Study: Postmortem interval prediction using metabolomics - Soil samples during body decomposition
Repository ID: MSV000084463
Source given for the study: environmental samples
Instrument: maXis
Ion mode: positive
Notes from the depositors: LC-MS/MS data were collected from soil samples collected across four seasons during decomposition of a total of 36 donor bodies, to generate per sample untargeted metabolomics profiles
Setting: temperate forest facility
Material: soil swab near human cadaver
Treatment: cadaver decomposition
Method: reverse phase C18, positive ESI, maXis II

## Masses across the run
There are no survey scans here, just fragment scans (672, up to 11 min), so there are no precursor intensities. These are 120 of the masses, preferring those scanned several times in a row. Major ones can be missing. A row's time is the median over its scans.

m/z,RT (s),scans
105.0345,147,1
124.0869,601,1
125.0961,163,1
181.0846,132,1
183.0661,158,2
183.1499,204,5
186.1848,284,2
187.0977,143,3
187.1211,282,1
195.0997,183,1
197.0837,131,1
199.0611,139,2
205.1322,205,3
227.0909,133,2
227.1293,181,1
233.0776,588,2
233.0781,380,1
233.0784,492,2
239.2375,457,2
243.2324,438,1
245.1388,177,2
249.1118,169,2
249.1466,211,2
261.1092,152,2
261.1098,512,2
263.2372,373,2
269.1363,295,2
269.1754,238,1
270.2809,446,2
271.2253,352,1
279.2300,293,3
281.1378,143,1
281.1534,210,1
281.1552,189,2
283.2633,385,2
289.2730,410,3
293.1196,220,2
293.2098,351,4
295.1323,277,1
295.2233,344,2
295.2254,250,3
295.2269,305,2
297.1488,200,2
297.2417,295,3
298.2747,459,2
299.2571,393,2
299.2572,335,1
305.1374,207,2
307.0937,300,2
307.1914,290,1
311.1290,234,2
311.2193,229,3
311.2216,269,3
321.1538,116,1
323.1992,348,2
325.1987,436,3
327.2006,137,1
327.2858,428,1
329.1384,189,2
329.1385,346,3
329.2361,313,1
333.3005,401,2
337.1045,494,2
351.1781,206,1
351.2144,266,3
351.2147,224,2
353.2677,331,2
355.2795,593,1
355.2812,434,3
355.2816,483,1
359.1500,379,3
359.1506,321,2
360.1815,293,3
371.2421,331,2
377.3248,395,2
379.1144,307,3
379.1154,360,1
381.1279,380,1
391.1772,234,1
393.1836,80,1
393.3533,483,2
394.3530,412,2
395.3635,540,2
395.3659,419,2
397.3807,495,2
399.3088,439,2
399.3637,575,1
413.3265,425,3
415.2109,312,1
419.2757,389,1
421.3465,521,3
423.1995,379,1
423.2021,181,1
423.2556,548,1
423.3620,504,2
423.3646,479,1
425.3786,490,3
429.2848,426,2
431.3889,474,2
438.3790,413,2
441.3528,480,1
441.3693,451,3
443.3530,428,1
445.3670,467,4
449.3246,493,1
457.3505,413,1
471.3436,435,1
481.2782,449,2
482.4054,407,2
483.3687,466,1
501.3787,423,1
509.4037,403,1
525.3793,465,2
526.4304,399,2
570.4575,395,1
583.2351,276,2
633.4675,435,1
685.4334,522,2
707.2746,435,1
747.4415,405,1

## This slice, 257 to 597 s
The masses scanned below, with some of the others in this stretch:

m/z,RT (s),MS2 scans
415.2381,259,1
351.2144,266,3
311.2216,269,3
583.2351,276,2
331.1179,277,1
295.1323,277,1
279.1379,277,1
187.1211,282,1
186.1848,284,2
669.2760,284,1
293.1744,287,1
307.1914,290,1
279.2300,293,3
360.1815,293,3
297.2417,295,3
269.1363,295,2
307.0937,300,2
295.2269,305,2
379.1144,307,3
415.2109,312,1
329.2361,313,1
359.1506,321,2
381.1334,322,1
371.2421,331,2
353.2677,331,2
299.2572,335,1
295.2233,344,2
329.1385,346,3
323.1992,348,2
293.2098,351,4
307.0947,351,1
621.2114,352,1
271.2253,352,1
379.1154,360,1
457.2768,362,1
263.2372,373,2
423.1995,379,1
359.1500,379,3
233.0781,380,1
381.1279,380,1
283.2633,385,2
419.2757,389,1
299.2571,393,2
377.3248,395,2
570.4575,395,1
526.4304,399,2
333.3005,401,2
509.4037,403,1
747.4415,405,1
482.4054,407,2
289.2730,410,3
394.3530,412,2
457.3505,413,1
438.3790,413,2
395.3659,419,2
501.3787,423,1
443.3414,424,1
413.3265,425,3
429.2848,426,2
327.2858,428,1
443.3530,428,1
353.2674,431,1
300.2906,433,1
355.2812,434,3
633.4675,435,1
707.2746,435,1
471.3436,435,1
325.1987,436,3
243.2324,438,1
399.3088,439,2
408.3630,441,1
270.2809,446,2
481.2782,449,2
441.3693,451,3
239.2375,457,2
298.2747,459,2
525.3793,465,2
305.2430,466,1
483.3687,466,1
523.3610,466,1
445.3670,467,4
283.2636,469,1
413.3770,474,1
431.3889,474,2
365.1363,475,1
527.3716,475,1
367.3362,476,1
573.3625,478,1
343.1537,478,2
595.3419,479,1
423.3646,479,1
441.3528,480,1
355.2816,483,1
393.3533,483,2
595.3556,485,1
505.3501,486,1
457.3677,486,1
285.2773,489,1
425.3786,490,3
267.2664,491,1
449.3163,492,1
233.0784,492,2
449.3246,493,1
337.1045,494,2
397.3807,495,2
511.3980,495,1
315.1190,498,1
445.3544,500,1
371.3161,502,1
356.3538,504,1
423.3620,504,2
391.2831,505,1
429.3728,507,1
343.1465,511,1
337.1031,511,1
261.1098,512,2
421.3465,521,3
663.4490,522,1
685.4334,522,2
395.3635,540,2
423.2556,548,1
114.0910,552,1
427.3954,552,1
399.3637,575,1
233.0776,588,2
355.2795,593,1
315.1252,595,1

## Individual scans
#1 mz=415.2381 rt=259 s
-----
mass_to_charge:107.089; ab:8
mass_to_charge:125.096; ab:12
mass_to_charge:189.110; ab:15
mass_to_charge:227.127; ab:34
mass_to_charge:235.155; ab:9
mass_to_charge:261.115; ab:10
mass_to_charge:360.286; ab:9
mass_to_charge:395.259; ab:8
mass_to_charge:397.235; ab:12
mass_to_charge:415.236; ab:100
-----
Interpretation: No annotation.

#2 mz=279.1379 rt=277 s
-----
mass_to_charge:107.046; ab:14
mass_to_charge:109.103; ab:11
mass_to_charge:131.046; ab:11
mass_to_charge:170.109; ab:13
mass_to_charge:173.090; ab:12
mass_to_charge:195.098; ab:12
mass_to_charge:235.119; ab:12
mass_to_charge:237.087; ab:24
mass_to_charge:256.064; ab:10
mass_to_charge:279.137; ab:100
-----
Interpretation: Low-mass fragments fit 109.103 C8H13+.

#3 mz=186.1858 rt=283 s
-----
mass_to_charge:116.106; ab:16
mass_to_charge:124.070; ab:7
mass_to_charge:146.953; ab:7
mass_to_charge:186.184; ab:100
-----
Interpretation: Best ion formula, uncertain: C11H24NO+.
Peak formulas, by exact mass:
186.184: precursor
116.106: C6H14NO+ loss of C5H10

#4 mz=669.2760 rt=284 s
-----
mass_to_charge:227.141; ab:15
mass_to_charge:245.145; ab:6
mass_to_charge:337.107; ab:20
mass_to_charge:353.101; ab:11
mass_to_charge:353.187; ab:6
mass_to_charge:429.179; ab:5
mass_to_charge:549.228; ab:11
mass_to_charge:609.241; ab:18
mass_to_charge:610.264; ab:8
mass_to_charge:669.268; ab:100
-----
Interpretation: Tentative formulas, best first: C36H40F3N2O7+, score 0.33.

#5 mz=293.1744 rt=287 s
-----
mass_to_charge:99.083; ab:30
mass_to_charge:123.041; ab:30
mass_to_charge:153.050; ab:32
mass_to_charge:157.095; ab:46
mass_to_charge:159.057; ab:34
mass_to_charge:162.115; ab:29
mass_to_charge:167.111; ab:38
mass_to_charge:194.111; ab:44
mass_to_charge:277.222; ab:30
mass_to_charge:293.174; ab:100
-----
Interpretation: Best ion formula, uncertain: C17H25O4+. This ion alone may not settle the call. Some main peaks are unassigned, so the spectrum may be mixed.

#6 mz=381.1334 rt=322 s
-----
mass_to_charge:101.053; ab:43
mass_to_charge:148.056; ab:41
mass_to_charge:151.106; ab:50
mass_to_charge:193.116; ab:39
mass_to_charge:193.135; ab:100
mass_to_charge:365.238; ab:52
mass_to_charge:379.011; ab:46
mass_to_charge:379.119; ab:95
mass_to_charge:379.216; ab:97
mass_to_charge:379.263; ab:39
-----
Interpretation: Best ion formula, uncertain: C20H22NaO6+. This ion alone may not settle the call. Some main peaks are unassigned, so the spectrum may be mixed.

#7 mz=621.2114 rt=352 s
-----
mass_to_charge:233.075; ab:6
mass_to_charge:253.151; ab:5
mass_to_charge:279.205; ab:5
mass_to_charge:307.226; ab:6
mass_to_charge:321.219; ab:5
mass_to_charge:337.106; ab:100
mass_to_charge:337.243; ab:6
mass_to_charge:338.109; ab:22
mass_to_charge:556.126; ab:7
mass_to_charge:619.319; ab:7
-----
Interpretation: Tentative formulas, best first: C25H37N2O16+, score 0.13.

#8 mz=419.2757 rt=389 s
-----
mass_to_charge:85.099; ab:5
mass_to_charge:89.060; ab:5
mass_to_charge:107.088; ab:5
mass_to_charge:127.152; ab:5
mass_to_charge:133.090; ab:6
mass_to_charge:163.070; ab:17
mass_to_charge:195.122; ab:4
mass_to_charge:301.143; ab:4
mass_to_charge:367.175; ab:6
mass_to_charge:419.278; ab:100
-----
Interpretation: Low-mass fragments fit 89.060 C4H9O2+. Often a marker: 89.060 (polyethylene glycol unit); isomers are possible.

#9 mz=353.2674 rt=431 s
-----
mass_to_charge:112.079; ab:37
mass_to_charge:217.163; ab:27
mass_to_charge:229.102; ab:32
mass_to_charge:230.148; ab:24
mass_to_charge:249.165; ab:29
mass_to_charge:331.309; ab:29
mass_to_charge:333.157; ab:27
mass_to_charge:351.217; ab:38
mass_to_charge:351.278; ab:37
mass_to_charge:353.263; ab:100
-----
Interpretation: Composition C19H38NaO4+; not identified further. This ion alone may not settle the call. Some main peaks are unassigned, so the spectrum may be mixed.

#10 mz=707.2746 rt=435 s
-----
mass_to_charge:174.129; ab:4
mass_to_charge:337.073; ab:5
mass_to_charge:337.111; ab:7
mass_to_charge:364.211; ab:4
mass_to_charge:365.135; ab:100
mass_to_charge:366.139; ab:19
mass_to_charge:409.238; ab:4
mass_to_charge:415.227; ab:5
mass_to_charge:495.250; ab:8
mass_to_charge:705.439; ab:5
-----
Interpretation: [2M+Na]+ of C20H22O5; a weak lead is Di(propylene glycol) dibenzoate, CC(COCC(C)OC(=O)c1ccccc1)OC(=O)c1ccccc1 or something close to it. This ion alone may not settle the call.
Peak formulas, by exact mass:
337.073: C19H13O6+

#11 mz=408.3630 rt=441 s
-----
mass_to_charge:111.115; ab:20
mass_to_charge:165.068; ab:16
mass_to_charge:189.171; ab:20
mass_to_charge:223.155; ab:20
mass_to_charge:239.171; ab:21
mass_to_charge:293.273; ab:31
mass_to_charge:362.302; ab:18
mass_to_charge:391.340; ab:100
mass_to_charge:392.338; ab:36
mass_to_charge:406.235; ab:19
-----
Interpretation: Mass differences fit NH3 to 391.340. Low-mass fragments fit 111.115 C8H15+.

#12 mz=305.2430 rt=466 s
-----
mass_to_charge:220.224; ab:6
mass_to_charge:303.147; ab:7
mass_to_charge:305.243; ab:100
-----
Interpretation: Composition C18H34NaO2+; not identified further. This ion alone may not settle the call.

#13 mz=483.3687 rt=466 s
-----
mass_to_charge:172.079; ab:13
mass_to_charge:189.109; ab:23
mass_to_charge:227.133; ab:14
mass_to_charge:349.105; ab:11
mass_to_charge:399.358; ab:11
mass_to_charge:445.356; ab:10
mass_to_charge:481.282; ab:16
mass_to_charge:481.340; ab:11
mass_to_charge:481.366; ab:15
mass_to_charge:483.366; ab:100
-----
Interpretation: Not annotated.

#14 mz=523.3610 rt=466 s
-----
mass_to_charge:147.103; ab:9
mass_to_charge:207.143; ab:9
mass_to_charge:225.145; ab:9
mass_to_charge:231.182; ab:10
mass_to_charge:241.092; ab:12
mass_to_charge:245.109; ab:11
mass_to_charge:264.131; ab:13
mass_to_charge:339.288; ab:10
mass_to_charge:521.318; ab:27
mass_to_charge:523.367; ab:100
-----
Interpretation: Composition C28H52NaO7+; not identified further. This ion alone may not settle the call.

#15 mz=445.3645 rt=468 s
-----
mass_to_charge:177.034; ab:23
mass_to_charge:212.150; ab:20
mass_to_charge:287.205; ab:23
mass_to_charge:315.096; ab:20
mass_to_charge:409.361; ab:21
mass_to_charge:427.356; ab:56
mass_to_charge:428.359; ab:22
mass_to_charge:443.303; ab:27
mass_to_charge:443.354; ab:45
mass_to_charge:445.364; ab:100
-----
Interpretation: Best ion formula, uncertain: C29H49O3+.

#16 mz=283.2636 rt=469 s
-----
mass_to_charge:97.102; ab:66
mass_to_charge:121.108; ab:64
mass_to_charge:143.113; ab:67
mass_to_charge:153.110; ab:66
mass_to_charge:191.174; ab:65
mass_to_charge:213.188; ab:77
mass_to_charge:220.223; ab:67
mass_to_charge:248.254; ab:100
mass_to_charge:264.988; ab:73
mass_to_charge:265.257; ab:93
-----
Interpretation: Best ion formula, uncertain: C18H35O2+. This scan alone may not settle the call. Some main peaks are unassigned, so the spectrum may be mixed.

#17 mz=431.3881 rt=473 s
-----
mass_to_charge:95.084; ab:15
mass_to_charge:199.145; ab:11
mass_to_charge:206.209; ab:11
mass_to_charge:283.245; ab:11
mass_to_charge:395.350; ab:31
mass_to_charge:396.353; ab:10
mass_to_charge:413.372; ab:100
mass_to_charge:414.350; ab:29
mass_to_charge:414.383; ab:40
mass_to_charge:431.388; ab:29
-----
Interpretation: Best ion formula, uncertain: C29H51O2+. This scan alone may not settle the call.

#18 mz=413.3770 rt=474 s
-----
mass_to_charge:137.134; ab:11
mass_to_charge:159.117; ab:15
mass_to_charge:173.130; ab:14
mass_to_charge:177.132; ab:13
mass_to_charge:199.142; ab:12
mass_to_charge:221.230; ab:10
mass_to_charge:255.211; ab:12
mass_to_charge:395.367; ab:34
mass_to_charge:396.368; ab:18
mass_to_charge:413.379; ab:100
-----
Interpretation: Composition C29H49O+; not identified further.

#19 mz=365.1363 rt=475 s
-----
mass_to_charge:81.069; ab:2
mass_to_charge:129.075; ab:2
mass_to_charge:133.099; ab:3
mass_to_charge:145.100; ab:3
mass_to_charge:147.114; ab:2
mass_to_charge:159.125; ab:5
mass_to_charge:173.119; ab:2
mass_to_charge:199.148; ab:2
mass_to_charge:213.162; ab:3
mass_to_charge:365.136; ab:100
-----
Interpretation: Best ion formula, uncertain: C20H22NaO5+. This ion alone may not settle the call.

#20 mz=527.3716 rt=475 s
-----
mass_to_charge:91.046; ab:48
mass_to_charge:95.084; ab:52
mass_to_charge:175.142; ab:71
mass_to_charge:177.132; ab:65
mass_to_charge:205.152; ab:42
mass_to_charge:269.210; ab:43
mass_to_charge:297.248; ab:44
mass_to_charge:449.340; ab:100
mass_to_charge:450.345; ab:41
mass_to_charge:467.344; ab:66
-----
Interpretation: Composition C33H51O5+; not identified further. This scan alone may not settle the call. Some main peaks are unassigned, so the spectrum may be mixed.

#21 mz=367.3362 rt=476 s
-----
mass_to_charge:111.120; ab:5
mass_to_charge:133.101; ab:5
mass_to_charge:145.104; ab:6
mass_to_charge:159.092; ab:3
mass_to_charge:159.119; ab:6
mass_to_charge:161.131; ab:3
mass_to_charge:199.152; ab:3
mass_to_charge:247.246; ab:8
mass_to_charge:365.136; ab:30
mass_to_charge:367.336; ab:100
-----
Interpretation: Best ion formula, uncertain: C27H43+. This scan alone may not settle the call.

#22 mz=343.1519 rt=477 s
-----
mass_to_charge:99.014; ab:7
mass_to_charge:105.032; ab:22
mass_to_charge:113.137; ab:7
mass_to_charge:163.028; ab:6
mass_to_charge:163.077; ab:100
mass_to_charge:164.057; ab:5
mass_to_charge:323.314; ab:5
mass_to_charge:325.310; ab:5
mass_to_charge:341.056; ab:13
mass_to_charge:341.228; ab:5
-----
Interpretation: Likely Di(propylene glycol) dibenzoate, CC(COCC(C)OC(=O)c1ccccc1)OC(=O)c1ccccc1 (C20H22O5, [M+H]+).
Peak formulas, by exact mass:
163.077: C10H11O2+ from *CC(C)OC(=O)c1ccccc1
105.032: C7H5O+ benzoyl
Candidates for C20H22O5 [M+H]+, with the chance of each:
Di(propylene glycol) dibenzoate, CC(COCC(C)OC(=O)c1ccccc1)OC(=O)c1ccccc1 0.83
other 0.17

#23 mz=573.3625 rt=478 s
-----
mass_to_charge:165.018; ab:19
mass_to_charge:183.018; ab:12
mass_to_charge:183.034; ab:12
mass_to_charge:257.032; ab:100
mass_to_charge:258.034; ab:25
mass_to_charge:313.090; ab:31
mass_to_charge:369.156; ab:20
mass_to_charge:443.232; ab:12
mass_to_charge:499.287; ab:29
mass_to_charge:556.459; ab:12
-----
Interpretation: Best ion formula, uncertain: C30H53O10+. This scan alone may not settle the call.
Peak formulas, by exact mass:
499.287: C26H43O9+ loss of C4H10O
443.232: C22H35O9+ loss of C8H18O
313.090: C14H17O8+
257.032: C10H9O8+
165.018: C8H5O4+

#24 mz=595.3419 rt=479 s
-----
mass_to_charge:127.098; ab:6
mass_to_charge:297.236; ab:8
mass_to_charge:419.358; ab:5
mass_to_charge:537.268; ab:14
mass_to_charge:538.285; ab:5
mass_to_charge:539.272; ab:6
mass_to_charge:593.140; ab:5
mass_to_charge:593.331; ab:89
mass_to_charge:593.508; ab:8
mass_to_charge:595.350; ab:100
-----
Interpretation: Best ion formula, uncertain: C30H52NaO10+. This ion alone may not settle the call.

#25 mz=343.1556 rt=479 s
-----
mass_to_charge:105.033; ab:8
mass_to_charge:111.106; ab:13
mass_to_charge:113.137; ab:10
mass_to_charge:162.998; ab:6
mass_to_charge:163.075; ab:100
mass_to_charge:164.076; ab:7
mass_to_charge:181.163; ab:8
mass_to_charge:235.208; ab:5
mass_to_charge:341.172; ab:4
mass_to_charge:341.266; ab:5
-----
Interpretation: Likely Di(propylene glycol) dibenzoate, CC(COCC(C)OC(=O)c1ccccc1)OC(=O)c1ccccc1 (C20H22O5, [M+H]+).
Peak formulas, by exact mass:
163.075: C10H11O2+ from *CC(C)OC(=O)c1ccccc1
105.033: C7H5O+ benzoyl
Candidates for C20H22O5 [M+H]+, with the chance of each:
Di(propylene glycol) dibenzoate, CC(COCC(C)OC(=O)c1ccccc1)OC(=O)c1ccccc1 0.83
other 0.17

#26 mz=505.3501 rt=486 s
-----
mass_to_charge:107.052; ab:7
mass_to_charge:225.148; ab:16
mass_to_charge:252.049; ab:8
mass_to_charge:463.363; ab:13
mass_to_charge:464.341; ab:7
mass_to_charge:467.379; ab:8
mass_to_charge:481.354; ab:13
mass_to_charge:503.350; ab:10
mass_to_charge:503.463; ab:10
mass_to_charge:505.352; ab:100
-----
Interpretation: Best ion formula, uncertain: C30H49O6+.

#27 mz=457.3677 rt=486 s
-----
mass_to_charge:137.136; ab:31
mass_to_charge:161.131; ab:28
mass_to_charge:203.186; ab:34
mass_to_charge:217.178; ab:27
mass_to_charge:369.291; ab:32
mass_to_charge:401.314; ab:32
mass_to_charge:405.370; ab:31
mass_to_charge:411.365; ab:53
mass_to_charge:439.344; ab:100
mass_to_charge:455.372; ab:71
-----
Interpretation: Best ion formula, uncertain: C30H49O3+. Some main peaks are unassigned, so the spectrum may be mixed.

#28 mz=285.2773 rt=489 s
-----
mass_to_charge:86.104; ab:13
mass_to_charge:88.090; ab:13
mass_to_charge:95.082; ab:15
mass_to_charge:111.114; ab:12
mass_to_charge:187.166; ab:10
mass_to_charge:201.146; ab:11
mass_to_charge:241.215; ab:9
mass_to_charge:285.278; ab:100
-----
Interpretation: Best ion formula, uncertain: C18H37O2+.

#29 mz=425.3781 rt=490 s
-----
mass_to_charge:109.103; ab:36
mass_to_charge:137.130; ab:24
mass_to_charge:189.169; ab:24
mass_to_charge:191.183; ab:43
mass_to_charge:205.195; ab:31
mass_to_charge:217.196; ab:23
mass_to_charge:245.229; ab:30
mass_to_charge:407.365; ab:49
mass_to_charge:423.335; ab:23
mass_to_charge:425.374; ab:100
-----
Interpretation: Composition C30H49O+; not identified further. Some main peaks are unassigned, so the spectrum may be mixed.

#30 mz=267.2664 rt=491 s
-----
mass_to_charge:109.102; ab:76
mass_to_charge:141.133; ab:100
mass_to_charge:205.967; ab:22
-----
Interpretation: Best ion formula, uncertain: C18H35O+. This scan alone may not settle the call.

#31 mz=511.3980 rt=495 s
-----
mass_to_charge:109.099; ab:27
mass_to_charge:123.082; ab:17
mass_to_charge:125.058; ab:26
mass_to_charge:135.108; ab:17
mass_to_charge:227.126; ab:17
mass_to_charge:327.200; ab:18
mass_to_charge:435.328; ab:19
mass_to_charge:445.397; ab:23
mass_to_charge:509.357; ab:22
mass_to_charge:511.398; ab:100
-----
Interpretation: Best ion formula, uncertain: C30H55O6+. This scan alone may not settle the call. Some main peaks are unassigned, so the spectrum may be mixed.

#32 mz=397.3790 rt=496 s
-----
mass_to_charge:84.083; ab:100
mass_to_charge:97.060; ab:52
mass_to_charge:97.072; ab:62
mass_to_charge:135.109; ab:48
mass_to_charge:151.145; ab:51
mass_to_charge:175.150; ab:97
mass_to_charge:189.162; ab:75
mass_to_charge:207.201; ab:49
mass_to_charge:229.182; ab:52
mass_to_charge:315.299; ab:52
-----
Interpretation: No annotation.

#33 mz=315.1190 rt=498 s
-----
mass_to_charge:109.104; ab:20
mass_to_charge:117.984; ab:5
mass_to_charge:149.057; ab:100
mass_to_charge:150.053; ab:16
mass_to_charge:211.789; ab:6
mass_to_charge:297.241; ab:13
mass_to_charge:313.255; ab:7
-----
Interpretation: Best ion formula, uncertain: C18H19O5+. This scan alone may not settle the call. Some main peaks are unassigned, so the spectrum may be mixed.

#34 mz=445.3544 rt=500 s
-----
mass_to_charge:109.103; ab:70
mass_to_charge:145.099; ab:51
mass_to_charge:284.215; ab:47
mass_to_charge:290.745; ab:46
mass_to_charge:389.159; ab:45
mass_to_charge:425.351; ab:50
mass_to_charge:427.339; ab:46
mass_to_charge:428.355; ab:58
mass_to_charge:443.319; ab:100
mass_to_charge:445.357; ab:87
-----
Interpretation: Mass differences fit HF to 425.351. Low-mass fragments fit 109.103 C8H13+.

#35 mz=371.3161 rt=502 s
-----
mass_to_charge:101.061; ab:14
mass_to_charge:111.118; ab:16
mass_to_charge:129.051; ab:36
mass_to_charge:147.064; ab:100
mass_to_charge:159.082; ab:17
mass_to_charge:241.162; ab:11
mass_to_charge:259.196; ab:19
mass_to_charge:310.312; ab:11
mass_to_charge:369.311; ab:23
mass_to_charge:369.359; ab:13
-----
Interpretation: Best ion formula, uncertain: C22H43O4+.

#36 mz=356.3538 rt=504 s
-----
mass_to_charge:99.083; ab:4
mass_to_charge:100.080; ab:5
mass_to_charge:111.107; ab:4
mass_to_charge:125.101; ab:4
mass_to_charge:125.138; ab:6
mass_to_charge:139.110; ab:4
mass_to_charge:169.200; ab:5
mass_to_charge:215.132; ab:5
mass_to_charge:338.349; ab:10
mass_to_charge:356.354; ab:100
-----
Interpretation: Best ion formula, uncertain: C22H46NO2+. This scan alone may not settle the call.

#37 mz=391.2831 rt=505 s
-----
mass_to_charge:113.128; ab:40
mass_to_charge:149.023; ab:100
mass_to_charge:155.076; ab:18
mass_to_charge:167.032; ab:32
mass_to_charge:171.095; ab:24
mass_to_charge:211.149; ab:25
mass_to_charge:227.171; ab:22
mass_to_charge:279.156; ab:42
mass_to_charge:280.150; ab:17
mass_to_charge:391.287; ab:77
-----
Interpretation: Likely formula C24H38O4 ([M+H]+, ion C24H39O4+).

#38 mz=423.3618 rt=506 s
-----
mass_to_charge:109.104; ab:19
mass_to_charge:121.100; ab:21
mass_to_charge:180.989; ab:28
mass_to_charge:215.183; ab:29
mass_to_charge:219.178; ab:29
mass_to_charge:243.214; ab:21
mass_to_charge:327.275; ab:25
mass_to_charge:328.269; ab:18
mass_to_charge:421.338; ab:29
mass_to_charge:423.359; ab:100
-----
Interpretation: Best ion formula, uncertain: C30H47O+. This scan alone may not settle the call. Some main peaks are unassigned, so the spectrum may be mixed.

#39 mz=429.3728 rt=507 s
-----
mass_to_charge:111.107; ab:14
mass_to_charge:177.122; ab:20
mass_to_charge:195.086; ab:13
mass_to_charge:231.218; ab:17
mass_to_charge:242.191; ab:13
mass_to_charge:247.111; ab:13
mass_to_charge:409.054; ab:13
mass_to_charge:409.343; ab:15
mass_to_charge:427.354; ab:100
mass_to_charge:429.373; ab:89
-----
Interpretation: Best ion formula, uncertain: C29H49O2+. This scan alone may not settle the call.

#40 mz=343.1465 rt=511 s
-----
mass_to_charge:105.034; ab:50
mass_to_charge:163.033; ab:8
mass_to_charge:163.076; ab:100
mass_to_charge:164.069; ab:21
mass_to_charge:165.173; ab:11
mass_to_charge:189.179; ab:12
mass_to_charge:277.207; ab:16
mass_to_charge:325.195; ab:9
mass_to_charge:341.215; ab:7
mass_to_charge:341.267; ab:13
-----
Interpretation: Tentative formulas, best first: C19H23N2O2S+, score 0.38.

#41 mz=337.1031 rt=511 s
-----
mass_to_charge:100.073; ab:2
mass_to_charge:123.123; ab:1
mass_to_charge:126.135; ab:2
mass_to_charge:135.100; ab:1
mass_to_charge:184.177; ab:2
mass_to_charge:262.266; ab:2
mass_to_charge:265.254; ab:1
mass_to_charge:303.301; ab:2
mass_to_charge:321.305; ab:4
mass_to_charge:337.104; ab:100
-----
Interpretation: Best ion formula, uncertain: C18H18NaO5+. This ion alone may not settle the call.

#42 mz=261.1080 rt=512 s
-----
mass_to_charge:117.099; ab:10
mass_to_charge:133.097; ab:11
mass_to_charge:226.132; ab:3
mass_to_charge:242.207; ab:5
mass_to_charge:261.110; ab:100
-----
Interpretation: Best ion formula, uncertain: C15H17O4+. This scan alone may not settle the call.

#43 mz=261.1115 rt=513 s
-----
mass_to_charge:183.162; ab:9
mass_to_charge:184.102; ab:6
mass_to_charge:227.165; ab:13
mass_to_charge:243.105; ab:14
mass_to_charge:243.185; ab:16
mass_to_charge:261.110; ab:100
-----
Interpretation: Best ion formula, uncertain: C15H17O4+. This scan alone may not settle the call.

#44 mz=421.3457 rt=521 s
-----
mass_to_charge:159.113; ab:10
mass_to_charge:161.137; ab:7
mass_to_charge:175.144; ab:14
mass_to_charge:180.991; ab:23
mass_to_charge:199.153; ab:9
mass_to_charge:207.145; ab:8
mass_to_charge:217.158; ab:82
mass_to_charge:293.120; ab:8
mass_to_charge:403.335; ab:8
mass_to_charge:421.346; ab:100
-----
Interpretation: Best ion formula, uncertain: C30H45O+. This scan alone may not settle the call.
Peak formulas, by exact mass:
421.346: precursor
403.335: C30H43+ loss of H2O
217.158: C15H21O+

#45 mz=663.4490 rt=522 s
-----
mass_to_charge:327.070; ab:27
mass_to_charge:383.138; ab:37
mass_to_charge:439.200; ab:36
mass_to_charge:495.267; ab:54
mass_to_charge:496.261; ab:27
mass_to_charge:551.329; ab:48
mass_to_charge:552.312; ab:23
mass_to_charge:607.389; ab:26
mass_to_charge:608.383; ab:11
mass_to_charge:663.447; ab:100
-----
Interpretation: Likely formula C42H63O4P ([M+H]+, ion C42H64O4P+).
Peak formulas, by exact mass:
663.447: precursor
607.389: C38H56O4P+ loss of C4H8
551.329: C34H48O4P+ loss of C8H16
495.267: C30H40O4P+ loss of C12H24
439.200: C26H32O4P+
383.138: C22H24O4P+
Candidates for C42H63O4P [M+H]+, with the chance of each:
Tris(2,4-di-tert-butylphenyl)phosphate, CC(C)(C)c1ccc(OP(=O)(Oc2ccc(C(C)(C)C)cc2C(C)(C)C)Oc2ccc(C(C)(C)C)cc2C(C)(C)C)c(C(C)(C)C)c1 0.13
other 0.87

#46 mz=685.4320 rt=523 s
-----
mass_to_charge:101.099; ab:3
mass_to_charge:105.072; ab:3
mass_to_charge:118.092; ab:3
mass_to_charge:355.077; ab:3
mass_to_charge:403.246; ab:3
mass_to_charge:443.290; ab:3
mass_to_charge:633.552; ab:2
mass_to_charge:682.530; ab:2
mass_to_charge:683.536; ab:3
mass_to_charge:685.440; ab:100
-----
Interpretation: Comes out with scan 45, and together they fit one molecule, C42H63O4P, as [M+H]+ there and [M+Na]+ here. So this ion is probably C42H63NaO4P+.

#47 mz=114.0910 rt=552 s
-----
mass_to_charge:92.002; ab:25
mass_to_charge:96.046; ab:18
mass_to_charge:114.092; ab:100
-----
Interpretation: Best ion formula, uncertain: C6H12NO+. This scan alone may not settle the call.

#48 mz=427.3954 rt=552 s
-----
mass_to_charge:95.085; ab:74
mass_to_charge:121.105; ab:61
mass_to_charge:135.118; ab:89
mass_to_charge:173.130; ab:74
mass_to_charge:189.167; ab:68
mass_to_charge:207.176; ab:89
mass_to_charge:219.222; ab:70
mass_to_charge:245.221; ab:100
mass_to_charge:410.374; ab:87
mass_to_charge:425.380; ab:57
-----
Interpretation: Best ion formula, uncertain: C30H51O+. This scan alone may not settle the call. Some main peaks are unassigned, so the spectrum may be mixed.

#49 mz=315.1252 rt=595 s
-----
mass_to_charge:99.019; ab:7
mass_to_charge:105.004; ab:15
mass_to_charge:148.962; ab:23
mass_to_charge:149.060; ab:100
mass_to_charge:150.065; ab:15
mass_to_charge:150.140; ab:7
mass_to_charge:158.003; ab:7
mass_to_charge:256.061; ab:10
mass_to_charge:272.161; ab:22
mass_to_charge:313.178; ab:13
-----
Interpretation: [M+H]+ of C18H18O5; best candidate, uncertain: Diethylene glycol dibenzoate, O=C(OCCOCCOC(=O)c1ccccc1)c1ccccc1. This scan alone may not settle the call.
Peak formulas, by exact mass:
149.060: C9H9O2+ loss of C9H10O3
Candidates for C18H18O5 [M+H]+, with the chance of each:
Diethylene glycol dibenzoate, O=C(OCCOCCOC(=O)c1ccccc1)c1ccccc1 0.58
other 0.42

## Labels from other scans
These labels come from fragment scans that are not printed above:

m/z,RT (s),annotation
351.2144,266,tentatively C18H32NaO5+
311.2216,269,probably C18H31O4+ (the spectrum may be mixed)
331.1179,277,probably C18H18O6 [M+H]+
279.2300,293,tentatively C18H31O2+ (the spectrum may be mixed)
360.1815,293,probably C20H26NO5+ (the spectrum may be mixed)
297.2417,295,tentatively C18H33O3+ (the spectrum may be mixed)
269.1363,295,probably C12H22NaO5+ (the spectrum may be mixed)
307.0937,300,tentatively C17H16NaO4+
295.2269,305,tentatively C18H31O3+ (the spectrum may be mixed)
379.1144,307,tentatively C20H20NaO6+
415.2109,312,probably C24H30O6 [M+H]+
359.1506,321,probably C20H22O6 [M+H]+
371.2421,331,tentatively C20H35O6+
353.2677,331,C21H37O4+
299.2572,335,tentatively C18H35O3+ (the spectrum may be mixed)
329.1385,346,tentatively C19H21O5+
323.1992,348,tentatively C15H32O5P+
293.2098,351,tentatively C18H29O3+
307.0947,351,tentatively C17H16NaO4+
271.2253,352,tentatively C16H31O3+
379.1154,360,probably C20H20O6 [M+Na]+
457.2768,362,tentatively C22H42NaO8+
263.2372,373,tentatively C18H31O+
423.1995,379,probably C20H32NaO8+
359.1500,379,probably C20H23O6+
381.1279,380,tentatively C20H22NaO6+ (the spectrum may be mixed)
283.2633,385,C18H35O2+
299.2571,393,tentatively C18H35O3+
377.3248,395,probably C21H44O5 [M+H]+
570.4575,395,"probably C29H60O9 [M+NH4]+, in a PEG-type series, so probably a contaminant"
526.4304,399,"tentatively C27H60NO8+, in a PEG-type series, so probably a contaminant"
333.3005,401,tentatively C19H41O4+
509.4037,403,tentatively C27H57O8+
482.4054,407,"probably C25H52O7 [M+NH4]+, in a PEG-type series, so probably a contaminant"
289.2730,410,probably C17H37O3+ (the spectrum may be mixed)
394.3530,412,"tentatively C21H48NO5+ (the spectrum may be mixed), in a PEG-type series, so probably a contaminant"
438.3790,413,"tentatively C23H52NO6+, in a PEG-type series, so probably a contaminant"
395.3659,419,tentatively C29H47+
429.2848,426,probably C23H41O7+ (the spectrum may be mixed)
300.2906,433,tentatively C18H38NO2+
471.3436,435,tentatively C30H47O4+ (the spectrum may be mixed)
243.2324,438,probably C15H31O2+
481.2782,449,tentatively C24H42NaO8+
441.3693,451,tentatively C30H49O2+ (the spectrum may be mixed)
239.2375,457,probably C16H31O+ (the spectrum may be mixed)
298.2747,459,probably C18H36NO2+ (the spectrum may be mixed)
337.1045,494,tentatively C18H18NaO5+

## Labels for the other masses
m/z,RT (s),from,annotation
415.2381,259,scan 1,unassigned
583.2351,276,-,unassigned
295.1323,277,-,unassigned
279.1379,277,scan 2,unassigned
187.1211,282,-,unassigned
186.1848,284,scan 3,tentatively C11H24NO+
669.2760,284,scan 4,unassigned
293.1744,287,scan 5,tentatively C17H25O4+ (the spectrum may be mixed)
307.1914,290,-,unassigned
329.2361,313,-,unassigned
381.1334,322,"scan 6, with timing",probably [M+Na]+ of the molecule that gives 359.1506 (C20H22O6)
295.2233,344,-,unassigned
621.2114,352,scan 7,unassigned
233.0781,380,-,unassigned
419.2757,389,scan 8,unassigned
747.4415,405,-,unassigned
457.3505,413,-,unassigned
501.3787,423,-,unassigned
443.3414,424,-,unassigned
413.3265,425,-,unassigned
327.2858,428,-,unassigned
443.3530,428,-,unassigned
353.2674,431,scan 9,probably C19H38NaO4+ (the spectrum may be mixed)
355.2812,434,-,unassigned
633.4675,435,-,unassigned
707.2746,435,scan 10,"tentatively Di(propylene glycol) dibenzoate or an isomer, C20H22O5 [2M+Na]+, usually a lab contaminant"
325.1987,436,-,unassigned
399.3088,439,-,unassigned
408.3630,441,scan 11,unassigned
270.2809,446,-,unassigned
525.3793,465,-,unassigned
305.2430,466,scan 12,probably C18H34NaO2+
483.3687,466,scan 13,unassigned
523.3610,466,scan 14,probably C28H52NaO7+
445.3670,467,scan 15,tentatively C29H49O3+
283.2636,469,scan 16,tentatively C18H35O2+ (the spectrum may be mixed)
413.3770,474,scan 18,probably C29H49O+
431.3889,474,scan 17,tentatively C29H51O2+
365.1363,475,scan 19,tentatively C20H22NaO5+
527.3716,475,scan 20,probably C33H51O5+ (the spectrum may be mixed)
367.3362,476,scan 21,tentatively C27H43+
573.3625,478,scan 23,tentatively C30H53O10+
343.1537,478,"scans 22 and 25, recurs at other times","likely Di(propylene glycol) dibenzoate, C20H22O5 [M+H]+, usually a lab contaminant (perhaps background, or a peak's tail)"
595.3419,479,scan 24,tentatively C30H52NaO10+
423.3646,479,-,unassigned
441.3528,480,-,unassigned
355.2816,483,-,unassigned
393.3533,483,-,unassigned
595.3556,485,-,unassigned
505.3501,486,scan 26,tentatively C30H49O6+
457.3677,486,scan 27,tentatively C30H49O3+ (the spectrum may be mixed)
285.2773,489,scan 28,tentatively C18H37O2+
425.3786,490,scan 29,probably C30H49O+ (the spectrum may be mixed)
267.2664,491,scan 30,tentatively C18H35O+
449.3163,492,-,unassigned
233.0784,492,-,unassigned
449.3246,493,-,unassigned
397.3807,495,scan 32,unassigned
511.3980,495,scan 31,tentatively C30H55O6+ (the spectrum may be mixed)
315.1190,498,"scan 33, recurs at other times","tentatively C18H19O5+ (the spectrum may be mixed) (perhaps background, or a peak's tail)"
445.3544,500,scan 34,unassigned
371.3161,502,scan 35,tentatively C22H43O4+
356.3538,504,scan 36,tentatively C22H46NO2+
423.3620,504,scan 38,tentatively C30H47O+ (the spectrum may be mixed)
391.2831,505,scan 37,probably C24H38O4 [M+H]+
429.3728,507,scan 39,tentatively C29H49O2+
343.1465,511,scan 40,unassigned
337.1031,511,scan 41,tentatively C18H18NaO5+
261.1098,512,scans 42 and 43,tentatively C15H17O4+
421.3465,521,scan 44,tentatively C30H45O+
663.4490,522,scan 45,probably C42H63O4P [M+H]+
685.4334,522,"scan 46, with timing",probably [M+Na]+ of the molecule that gives 663.4490 (C42H63O4P)
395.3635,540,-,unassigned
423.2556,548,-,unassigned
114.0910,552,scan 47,tentatively C6H12NO+
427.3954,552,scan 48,tentatively C30H51O+ (the spectrum may be mixed)
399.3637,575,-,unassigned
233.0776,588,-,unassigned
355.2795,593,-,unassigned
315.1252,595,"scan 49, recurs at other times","tentatively Diethylene glycol dibenzoate, C18H18O5 [M+H]+, usually a lab contaminant (perhaps background, or a peak's tail)"

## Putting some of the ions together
- At 321 s, 2 masses probably come from one molecule, C20H22O6: 359.1506 [M+H]+ and 381.1334 [M+Na]+.
- At 522 s, 2 masses probably come from one molecule, C42H63O4P: 663.4490 [M+H]+ and 685.4334 [M+Na]+.